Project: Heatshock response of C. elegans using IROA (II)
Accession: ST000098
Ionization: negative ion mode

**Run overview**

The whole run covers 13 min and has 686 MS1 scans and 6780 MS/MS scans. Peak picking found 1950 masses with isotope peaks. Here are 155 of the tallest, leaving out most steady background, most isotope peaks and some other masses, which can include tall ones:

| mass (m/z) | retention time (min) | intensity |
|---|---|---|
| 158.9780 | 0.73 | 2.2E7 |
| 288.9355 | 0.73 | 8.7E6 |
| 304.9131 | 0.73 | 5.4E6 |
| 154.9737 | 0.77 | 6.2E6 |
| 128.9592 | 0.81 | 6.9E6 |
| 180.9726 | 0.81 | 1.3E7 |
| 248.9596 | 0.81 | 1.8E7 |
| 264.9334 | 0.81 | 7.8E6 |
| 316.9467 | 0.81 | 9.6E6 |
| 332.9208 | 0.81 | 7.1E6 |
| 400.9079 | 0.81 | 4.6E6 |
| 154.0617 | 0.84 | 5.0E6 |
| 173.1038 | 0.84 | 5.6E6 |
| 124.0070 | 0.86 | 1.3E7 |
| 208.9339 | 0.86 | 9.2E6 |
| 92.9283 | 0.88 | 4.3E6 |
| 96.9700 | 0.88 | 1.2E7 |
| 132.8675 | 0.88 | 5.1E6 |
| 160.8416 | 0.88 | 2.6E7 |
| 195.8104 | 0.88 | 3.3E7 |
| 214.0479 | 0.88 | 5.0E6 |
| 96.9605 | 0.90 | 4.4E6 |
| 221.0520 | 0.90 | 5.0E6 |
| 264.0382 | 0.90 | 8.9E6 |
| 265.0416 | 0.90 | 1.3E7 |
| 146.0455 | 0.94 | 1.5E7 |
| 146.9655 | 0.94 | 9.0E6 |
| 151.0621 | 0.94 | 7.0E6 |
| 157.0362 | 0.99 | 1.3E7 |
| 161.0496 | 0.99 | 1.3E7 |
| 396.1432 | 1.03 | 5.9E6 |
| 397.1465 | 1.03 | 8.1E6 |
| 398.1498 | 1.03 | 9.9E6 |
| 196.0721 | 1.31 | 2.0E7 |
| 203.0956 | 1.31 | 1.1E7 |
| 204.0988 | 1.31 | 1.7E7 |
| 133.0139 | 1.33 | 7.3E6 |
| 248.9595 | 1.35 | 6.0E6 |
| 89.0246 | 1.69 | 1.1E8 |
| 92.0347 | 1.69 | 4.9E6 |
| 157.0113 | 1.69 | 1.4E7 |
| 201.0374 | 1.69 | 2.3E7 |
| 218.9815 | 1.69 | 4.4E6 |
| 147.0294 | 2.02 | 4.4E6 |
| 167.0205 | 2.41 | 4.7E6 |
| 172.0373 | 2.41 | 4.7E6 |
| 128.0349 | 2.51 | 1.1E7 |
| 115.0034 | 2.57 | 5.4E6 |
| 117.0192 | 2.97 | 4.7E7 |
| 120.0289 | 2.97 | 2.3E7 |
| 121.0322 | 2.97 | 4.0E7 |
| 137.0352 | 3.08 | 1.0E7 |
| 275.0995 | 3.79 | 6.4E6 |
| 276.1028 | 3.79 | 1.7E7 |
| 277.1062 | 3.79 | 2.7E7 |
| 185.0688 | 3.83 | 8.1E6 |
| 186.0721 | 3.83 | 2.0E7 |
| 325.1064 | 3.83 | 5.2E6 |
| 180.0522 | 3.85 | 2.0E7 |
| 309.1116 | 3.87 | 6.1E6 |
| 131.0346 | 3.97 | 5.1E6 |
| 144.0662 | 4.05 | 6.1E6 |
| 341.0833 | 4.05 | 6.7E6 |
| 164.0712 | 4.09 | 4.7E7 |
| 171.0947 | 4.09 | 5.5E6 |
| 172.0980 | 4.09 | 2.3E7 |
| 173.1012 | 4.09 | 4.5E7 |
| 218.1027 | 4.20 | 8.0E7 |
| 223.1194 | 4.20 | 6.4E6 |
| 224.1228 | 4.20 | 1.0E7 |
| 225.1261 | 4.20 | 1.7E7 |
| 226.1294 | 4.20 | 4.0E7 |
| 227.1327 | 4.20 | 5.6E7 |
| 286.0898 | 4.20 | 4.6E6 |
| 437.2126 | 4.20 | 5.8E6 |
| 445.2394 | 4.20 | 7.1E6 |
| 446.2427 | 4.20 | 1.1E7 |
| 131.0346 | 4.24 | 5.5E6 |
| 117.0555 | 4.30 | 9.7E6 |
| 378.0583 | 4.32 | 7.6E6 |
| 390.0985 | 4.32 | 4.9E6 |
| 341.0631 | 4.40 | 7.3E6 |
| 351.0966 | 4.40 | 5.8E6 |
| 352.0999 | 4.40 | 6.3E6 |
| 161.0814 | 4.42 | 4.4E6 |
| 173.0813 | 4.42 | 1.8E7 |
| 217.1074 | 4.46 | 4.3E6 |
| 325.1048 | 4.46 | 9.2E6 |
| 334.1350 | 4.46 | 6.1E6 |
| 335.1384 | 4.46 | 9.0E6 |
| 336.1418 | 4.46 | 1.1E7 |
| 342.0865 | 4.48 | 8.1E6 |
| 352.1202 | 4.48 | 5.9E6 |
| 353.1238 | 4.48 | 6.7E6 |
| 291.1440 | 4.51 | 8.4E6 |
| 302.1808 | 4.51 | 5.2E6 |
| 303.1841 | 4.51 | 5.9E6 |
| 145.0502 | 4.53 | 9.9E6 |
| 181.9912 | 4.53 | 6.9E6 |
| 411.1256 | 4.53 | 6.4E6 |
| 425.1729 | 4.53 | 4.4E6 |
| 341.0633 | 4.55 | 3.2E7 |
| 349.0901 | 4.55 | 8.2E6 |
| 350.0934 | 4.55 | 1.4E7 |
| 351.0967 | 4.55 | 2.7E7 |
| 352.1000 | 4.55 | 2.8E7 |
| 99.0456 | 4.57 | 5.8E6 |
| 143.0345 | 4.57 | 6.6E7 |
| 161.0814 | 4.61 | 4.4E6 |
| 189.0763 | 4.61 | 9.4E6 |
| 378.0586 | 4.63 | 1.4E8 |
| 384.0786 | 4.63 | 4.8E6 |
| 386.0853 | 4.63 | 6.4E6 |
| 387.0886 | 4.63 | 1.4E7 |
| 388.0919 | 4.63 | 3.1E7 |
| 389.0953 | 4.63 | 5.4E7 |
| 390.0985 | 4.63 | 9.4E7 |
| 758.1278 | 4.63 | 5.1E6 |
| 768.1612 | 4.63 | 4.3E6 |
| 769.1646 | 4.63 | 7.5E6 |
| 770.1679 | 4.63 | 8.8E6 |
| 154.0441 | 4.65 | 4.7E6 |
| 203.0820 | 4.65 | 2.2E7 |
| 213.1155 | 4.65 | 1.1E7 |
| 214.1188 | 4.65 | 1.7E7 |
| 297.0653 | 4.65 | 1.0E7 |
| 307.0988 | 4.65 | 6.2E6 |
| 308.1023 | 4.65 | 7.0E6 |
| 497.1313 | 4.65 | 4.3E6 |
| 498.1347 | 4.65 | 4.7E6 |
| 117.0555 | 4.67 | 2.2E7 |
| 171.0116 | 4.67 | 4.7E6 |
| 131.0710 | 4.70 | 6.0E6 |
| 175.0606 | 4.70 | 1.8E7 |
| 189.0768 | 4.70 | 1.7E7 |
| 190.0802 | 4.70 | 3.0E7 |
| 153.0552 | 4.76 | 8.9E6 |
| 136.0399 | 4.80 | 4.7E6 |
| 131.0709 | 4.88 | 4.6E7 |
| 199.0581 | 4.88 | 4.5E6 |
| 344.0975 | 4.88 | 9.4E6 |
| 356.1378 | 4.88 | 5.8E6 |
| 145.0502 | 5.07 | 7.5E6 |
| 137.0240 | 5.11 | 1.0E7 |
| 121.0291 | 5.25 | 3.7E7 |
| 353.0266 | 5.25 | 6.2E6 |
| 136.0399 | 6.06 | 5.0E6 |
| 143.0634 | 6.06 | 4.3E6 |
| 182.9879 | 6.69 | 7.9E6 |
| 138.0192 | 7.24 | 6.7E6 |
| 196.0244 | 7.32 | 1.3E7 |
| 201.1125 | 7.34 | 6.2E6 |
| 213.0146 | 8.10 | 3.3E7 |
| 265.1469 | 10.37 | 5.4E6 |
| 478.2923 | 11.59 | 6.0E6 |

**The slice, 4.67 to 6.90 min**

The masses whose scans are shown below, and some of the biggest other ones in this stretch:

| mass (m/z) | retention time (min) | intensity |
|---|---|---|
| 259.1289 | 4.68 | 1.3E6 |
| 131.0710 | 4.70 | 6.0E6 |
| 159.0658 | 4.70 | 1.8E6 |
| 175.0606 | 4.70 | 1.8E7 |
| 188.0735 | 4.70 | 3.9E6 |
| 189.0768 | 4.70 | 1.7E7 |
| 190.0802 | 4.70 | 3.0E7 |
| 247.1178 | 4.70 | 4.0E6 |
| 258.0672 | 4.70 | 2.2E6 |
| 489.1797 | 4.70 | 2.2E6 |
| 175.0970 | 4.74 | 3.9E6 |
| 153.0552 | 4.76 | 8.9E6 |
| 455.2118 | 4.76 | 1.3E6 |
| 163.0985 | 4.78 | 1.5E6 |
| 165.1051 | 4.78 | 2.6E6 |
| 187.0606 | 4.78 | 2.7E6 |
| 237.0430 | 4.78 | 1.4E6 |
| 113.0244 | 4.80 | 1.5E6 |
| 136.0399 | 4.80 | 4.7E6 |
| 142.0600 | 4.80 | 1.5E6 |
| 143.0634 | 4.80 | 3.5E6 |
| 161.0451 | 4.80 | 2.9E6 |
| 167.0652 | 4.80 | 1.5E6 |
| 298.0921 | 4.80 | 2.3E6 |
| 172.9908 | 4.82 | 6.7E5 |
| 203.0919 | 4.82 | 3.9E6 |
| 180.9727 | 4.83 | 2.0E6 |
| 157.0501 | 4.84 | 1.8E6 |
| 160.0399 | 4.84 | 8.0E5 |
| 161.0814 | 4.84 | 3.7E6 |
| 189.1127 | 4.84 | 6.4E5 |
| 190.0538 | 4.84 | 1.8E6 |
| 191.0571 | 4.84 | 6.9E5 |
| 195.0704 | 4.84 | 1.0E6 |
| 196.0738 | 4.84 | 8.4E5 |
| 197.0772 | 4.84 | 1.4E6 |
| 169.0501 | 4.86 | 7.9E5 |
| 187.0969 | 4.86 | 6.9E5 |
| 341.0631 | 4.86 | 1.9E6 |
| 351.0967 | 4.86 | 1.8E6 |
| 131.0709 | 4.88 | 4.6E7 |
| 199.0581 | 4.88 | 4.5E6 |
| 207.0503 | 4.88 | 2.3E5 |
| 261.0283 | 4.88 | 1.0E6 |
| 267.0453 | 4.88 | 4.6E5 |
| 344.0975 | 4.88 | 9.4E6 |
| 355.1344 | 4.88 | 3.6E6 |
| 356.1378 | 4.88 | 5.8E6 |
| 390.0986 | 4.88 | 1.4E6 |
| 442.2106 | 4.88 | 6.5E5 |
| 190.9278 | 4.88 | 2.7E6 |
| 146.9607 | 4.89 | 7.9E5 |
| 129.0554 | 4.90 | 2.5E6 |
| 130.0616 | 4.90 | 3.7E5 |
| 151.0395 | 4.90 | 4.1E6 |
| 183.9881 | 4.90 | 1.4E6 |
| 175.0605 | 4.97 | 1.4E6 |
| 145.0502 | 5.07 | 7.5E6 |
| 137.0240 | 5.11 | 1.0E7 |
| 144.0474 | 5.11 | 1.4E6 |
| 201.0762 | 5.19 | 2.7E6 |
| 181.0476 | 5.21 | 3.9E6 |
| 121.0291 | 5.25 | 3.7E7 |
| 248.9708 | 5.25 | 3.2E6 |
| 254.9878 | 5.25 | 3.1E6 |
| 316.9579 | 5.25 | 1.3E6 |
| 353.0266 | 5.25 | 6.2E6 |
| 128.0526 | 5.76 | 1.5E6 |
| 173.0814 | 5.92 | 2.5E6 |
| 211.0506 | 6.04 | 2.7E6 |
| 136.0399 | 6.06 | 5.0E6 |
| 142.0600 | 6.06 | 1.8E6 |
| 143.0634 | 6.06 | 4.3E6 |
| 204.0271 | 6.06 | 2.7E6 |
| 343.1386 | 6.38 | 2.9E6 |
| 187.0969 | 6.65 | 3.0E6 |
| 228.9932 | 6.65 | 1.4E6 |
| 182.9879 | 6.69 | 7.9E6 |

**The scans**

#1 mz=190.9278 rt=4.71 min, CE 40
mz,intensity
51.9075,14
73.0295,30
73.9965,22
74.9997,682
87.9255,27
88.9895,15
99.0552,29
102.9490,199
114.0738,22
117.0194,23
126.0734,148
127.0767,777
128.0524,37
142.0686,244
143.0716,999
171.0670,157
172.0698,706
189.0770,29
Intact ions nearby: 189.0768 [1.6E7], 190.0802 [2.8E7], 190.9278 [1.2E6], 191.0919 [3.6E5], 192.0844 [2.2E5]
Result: Reads as inorganic or metal-containing ion. A better scan would help confirm this. Confidence 0.78.

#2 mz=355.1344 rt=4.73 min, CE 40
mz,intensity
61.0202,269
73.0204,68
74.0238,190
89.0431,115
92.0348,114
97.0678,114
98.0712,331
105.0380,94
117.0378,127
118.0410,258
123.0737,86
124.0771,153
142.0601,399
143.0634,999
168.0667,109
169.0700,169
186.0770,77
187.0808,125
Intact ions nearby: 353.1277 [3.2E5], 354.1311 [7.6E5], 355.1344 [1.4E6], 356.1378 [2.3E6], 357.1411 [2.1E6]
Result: Unassigned.

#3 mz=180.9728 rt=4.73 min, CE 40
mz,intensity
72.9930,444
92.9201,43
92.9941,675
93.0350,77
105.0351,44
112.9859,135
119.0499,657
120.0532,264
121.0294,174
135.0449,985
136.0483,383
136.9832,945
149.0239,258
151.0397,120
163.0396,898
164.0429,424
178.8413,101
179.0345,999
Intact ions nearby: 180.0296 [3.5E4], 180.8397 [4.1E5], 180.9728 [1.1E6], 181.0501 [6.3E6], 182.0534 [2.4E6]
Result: Mass differences fit CO2 to 136.9832. The spectrum may be mixed.

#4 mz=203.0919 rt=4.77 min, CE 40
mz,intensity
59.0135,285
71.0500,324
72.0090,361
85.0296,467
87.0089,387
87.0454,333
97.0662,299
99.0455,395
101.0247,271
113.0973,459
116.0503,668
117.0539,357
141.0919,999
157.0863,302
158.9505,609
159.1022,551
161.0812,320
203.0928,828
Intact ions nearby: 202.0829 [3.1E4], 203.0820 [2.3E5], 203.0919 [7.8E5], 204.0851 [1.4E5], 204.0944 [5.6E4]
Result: Composition C9H15O5-; not identified further. Confidence 0.99.
Annotated peaks:
- 203.0928 C9H15O5- (precursor)
- 161.0812 C7H13O4- (loss of C2H2O)
- 159.1022 C8H15O3- (loss of CO2)
- 157.0863 C8H13O3- (loss of CH2O2)
- 141.0919 C8H13O2- (loss of CH2O3)
- 113.0973 C7H13O- (loss of C2H2O4)
- 101.0247 C4H5O3- (loss of C5H10O2)
- 99.0455 C5H7O2- (loss of C4H8O3)
- 97.0662 C6H9O- (loss of C3H6O4)
- 87.0454 C4H7O2- (loss of C5H8O3)
- 87.0089 C3H3O3- (loss of C6H12O2)
- 85.0296 C4H5O2- (loss of C5H10O3)
- 71.0500 C4H7O- (loss of C5H8O4)
- 59.0135 C2H3O2- (loss of C7H12O3)

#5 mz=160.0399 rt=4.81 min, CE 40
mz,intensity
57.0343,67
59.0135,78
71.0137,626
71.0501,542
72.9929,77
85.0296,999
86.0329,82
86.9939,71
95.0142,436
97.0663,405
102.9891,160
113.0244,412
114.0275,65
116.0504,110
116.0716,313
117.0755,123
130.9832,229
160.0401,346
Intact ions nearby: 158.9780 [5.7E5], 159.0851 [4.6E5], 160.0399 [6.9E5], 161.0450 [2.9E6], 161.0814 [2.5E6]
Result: Mass differences fit CO2 to 116.0504.

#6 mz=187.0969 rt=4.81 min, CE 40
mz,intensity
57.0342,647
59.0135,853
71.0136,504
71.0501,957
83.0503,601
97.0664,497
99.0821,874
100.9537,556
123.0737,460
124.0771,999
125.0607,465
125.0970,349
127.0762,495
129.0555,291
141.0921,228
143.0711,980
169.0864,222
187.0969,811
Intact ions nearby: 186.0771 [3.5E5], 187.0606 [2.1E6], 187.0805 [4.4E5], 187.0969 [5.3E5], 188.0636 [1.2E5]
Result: Composition C9H15O4-; not identified further. Confidence 0.99. The spectrum may be mixed.
Annotated peaks:
- 187.0969 C9H15O4- (precursor)
- 169.0864 C9H13O3- (loss of H2O)
- 143.0711 C7H11O3- (loss of C2H4O)
- 141.0921 C8H13O2- (loss of CH2O2)
- 129.0555 C6H9O3- (loss of C3H6O)
- 127.0762 C7H11O2- (loss of C2H4O2)
- 125.0970 C8H13O- (loss of CH2O3)
- 125.0607 C7H9O2- (loss of C2H6O2)
- 99.0821 C6H11O- (loss of C3H4O3)
- 97.0664 C6H9O- (loss of C3H6O3)
- 83.0503 C5H7O- (loss of C4H8O3)
- 71.0501 C4H7O- (loss of C5H8O3)
- 71.0136 C3H3O2- (loss of C6H12O2)
- 59.0135 C2H3O2- (loss of C7H12O2)
- 57.0342 C3H5O- (loss of C6H10O3)

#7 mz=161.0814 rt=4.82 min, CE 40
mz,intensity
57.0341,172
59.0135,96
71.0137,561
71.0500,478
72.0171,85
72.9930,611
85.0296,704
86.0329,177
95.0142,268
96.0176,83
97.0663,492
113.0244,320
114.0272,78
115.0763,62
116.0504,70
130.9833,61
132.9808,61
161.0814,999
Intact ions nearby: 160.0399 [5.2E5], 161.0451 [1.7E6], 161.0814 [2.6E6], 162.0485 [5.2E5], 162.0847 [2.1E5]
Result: Comes out with scan 4, which has this ion among its fragments, so it may be a piece broken off in the ion source. Going by this scan only: Composition C7H13O4-; not identified further. Confidence 0.99.
Annotated peaks:
- 161.0814 C7H13O4- (precursor)
- 115.0763 C6H11O2- (loss of CH2O2)
- 113.0244 C5H5O3-
- 97.0663 C6H9O- (loss of CH2O2 + H2O)
- 95.0142 C5H3O2-
- 85.0296 C4H5O2- (loss of C3H8O2)
- 72.9930 C2HO3- (loss of C5H12O)
- 71.0500 C4H7O- (loss of C3H6O3)
- 71.0137 C3H3O2- (loss of C4H10O2)
- 59.0135 C2H3O2- (loss of C5H10O2)
- 57.0341 C3H5O- (loss of C4H8O3)

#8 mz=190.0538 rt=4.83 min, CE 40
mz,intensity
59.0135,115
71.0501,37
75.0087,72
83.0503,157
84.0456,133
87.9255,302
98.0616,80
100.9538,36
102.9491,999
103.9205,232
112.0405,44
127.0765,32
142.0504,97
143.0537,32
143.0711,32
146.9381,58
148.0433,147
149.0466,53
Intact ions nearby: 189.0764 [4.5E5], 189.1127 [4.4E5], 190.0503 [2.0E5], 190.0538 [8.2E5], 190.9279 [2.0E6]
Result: Mass differences fit C2H2O to 148.0433.

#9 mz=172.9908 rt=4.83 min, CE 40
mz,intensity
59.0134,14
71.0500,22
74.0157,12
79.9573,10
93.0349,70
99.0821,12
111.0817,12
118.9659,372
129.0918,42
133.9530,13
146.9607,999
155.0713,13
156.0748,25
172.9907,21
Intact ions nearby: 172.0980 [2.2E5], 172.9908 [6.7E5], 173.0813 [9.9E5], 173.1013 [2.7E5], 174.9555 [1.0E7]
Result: Best ion formula, uncertain: C6H5O4S-. Some main peaks are unassigned, so the spectrum may be mixed. The spectrum may be mixed.

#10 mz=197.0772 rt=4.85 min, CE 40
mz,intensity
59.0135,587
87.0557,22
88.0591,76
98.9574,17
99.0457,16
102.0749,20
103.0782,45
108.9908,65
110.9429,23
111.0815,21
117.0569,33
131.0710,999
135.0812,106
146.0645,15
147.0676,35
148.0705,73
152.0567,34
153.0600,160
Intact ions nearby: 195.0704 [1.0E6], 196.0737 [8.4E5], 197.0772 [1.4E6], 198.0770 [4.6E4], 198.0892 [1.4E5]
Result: No confident match or formula.

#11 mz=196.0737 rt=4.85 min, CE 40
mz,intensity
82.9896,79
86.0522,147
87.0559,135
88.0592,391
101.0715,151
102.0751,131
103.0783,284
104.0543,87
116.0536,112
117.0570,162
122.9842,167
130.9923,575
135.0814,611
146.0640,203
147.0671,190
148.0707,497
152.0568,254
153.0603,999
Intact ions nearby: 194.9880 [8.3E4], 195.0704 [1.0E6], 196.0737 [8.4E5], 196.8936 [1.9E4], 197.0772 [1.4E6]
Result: Mass differences fit CH4S to 148.0707.

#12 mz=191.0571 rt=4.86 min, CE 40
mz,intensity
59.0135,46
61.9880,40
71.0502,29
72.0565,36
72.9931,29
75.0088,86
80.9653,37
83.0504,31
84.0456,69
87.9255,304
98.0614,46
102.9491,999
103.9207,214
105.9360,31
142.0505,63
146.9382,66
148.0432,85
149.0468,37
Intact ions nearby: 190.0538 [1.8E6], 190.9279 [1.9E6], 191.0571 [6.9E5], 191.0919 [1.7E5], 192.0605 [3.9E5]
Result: Best ion formula, uncertain: C7H12NO3S-. What was isolated is the M+1 isotope of that ion. The spectrum may be mixed.

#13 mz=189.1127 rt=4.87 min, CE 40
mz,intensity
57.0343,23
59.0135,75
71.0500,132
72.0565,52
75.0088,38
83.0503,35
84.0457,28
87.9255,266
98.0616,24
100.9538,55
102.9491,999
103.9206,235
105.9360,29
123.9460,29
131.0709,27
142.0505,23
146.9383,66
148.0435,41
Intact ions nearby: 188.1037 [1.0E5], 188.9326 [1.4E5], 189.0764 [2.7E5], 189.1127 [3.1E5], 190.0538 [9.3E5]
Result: Unknown. The spectrum may be mixed.

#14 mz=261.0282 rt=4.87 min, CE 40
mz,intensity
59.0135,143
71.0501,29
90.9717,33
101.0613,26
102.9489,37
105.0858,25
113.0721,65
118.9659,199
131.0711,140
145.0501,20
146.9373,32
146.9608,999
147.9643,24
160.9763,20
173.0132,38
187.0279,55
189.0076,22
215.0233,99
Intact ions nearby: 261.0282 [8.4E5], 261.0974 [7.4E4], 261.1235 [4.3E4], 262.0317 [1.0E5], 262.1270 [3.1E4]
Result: Not annotated.

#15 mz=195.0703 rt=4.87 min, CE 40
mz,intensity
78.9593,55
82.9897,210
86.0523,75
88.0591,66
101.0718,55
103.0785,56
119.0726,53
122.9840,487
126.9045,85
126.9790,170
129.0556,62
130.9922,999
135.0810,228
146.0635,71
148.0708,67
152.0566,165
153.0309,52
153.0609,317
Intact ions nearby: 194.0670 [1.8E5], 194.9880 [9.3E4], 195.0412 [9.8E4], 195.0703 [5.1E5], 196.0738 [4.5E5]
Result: Mass differences fit C2H2O to 153.0609.

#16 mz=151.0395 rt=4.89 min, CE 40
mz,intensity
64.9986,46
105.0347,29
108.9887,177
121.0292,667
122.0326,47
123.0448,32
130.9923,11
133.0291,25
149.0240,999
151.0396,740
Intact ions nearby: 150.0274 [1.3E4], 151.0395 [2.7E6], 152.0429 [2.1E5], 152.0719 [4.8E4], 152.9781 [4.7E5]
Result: Composition C8H7O3-; not identified further.

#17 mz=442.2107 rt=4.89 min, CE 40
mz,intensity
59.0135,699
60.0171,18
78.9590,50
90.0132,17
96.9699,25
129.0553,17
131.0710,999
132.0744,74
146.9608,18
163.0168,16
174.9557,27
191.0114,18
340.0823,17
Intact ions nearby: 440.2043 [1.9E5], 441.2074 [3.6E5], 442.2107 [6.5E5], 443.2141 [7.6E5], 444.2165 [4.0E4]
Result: Unassigned.

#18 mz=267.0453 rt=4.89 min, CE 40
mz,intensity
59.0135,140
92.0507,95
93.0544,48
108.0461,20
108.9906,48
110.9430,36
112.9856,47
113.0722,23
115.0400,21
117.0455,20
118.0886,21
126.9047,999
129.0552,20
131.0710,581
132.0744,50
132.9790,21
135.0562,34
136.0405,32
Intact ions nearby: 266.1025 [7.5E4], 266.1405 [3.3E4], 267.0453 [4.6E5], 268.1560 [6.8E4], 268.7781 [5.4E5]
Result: Unknown.

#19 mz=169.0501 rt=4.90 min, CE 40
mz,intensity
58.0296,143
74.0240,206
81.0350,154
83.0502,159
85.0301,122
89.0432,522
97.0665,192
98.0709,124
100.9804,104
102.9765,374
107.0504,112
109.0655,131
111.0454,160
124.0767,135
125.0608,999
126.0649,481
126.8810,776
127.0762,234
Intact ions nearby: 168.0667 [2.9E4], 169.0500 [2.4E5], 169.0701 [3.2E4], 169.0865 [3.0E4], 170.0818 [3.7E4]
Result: Ion C8H9O4-, likely [M-H]- of C8H10O4; structure open. Some main peaks are unassigned, so the spectrum may be mixed.

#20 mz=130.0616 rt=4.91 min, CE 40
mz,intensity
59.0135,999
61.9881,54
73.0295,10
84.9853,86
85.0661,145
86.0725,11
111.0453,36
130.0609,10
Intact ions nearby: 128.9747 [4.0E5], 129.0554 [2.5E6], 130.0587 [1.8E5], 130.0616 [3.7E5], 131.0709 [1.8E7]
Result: No confident match or formula.

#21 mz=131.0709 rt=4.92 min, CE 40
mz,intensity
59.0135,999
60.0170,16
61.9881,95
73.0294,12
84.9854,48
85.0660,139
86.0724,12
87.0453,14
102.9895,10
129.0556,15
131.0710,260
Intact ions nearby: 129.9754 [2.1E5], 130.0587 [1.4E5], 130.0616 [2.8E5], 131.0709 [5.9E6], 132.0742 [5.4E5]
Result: Composition C6H11O3-; not identified further. Confidence 1.00.
Annotated peaks:
- 131.0710 C6H11O3- (precursor)
- 85.0660 C5H9O- (loss of CH2O2)
- 59.0135 C2H3O2- (loss of C4H8O)

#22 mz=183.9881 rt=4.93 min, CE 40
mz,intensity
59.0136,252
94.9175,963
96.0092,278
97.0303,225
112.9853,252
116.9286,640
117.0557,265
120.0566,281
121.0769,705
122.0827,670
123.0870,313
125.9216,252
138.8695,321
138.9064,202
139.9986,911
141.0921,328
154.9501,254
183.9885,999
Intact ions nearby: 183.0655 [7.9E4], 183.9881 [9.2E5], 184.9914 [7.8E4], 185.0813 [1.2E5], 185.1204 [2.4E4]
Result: Mass differences fit CO2 to 139.9986.

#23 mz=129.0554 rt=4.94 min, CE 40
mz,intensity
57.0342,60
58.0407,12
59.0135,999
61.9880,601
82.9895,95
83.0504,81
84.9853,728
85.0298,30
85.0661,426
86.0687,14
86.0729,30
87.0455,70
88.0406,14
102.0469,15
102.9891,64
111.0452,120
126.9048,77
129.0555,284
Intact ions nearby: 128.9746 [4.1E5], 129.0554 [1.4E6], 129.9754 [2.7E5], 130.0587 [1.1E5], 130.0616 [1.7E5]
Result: Composition C6H9O3-; not identified further. Confidence 1.00.
Annotated peaks:
- 129.0555 C6H9O3- (precursor)
- 111.0452 C6H7O2- (loss of H2O)
- 87.0455 C4H7O2- (loss of C2H2O)
- 85.0661 C5H9O- (loss of CO2)
- 83.0504 C5H7O- (loss of CH2O2)
- 59.0135 C2H3O2- (loss of C4H6O)
- 57.0342 C3H5O- (loss of C3H4O2)

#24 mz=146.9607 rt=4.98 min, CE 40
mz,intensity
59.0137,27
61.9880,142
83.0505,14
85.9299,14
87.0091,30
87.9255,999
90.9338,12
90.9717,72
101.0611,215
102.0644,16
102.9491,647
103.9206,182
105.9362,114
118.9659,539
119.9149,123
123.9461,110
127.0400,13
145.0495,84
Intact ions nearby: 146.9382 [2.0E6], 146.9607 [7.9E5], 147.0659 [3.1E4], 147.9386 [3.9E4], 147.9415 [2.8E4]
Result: Reads as inorganic or metal-containing ion. Confidence 0.80. The spectrum may be mixed.

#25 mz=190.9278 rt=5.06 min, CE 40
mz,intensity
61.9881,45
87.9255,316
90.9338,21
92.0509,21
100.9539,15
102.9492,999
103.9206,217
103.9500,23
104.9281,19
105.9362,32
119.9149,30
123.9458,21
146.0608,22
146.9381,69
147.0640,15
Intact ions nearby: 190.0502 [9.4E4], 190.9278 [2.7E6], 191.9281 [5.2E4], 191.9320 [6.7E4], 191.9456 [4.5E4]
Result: Reads as inorganic or metal-containing ion. Confidence 0.80.

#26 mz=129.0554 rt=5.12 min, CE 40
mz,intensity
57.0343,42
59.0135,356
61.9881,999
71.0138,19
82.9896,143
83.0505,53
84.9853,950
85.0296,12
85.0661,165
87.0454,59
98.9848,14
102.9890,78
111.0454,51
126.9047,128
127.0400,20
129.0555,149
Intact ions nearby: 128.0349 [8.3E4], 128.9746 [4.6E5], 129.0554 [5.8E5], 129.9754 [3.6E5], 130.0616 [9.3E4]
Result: Composition C6H9O3-; not identified further. Some main peaks are unassigned, so the spectrum may be mixed.

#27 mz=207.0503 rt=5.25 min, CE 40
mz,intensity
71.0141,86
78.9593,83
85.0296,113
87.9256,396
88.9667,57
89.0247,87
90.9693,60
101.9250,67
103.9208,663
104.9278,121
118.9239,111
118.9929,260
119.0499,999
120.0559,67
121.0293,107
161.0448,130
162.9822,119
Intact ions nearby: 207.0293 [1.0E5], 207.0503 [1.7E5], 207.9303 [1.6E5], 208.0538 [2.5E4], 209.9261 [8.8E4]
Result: Best ion formula, uncertain: C7H11O7-. A better scan would help confirm this. Some main peaks are unassigned, so the spectrum may be mixed.

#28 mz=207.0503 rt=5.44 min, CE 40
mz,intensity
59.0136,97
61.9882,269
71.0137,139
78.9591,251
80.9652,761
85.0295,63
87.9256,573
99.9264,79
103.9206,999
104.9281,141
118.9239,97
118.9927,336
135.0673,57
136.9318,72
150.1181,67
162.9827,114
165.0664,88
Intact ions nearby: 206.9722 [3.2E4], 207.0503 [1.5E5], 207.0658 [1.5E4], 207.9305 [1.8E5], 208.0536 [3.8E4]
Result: Not annotated.

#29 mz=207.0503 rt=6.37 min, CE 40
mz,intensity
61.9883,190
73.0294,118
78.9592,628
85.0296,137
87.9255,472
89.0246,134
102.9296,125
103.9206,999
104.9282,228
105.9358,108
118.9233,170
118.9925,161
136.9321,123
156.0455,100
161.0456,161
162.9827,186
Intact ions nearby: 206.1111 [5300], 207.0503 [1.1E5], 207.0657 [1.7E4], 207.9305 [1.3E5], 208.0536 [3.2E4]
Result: Mass differences fit CH2O2 to 161.0456.

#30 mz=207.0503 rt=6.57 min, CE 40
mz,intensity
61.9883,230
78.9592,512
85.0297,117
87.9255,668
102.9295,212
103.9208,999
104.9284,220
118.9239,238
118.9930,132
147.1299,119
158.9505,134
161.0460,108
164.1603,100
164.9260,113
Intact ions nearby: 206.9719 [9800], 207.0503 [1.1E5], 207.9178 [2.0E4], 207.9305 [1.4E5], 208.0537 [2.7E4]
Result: Mass differences fit CH2O2 to 161.0460.

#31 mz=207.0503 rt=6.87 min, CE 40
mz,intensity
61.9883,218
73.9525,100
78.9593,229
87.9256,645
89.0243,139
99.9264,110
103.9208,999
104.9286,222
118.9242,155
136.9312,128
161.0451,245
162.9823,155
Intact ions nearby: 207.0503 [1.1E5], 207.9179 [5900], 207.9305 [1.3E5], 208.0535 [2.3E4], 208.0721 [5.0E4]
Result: Best ion formula, uncertain: C7H11O7-. Some main peaks are unassigned, so the spectrum may be mixed.

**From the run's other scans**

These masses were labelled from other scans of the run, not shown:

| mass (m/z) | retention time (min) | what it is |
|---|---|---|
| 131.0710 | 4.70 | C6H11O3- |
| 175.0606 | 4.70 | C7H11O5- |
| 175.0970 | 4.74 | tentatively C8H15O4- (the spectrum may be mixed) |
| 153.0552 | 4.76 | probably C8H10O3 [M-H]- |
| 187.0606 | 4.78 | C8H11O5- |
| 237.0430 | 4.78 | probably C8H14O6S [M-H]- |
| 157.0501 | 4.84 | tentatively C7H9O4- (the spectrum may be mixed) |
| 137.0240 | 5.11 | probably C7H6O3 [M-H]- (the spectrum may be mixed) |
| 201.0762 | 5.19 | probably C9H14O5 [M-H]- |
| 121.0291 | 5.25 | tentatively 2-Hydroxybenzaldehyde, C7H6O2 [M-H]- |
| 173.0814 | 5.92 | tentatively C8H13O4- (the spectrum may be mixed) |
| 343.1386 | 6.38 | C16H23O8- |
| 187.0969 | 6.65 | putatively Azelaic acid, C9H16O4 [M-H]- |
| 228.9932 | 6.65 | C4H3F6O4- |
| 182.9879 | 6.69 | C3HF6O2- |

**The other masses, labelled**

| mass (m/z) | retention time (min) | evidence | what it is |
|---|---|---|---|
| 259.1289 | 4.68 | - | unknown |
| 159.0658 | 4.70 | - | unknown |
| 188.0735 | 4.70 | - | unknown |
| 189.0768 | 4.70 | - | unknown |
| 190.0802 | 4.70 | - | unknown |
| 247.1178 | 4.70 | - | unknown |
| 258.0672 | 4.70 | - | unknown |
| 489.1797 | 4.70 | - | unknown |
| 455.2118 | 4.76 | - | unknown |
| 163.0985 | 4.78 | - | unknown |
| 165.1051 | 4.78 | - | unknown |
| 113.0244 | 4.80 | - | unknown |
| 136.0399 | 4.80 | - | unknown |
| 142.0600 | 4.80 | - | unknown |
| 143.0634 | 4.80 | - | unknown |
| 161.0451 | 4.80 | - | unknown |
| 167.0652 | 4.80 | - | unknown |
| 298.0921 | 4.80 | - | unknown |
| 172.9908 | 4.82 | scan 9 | tentatively C6H5O4S- (the spectrum may be mixed) |
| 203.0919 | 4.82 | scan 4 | C9H15O5- |
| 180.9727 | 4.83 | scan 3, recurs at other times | unknown (perhaps background, or a peak's tail) |
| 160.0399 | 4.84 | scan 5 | unknown |
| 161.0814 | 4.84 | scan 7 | C7H13O4- |
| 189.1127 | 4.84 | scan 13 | unknown |
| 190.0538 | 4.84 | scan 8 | unknown |
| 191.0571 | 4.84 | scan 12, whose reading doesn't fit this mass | unknown |
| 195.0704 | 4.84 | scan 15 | unknown |
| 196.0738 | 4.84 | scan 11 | unknown |
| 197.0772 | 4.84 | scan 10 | unknown |
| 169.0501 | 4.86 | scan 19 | probably C8H10O4 [M-H]- (the spectrum may be mixed) |
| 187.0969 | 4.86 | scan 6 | C9H15O4- (the spectrum may be mixed) |
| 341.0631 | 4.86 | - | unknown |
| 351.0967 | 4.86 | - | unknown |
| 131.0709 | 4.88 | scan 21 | C6H11O3- |
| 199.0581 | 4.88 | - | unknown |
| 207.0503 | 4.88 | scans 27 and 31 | tentatively C7H11O7- (the spectrum may be mixed) |
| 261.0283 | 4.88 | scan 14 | unknown |
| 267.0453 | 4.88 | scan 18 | unknown |
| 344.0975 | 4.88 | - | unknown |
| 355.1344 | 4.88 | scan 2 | unknown |
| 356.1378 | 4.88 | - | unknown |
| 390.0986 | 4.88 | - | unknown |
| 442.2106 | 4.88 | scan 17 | unknown |
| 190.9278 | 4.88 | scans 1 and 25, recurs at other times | probably an inorganic or metal-containing ion (perhaps background, or a peak's tail) |
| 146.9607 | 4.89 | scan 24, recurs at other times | probably an inorganic or metal-containing ion (perhaps background, or a peak's tail) |
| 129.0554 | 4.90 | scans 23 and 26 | C6H9O3- |
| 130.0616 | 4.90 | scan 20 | unknown |
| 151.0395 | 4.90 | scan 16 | probably C8H7O3- |
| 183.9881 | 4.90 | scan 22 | unknown |
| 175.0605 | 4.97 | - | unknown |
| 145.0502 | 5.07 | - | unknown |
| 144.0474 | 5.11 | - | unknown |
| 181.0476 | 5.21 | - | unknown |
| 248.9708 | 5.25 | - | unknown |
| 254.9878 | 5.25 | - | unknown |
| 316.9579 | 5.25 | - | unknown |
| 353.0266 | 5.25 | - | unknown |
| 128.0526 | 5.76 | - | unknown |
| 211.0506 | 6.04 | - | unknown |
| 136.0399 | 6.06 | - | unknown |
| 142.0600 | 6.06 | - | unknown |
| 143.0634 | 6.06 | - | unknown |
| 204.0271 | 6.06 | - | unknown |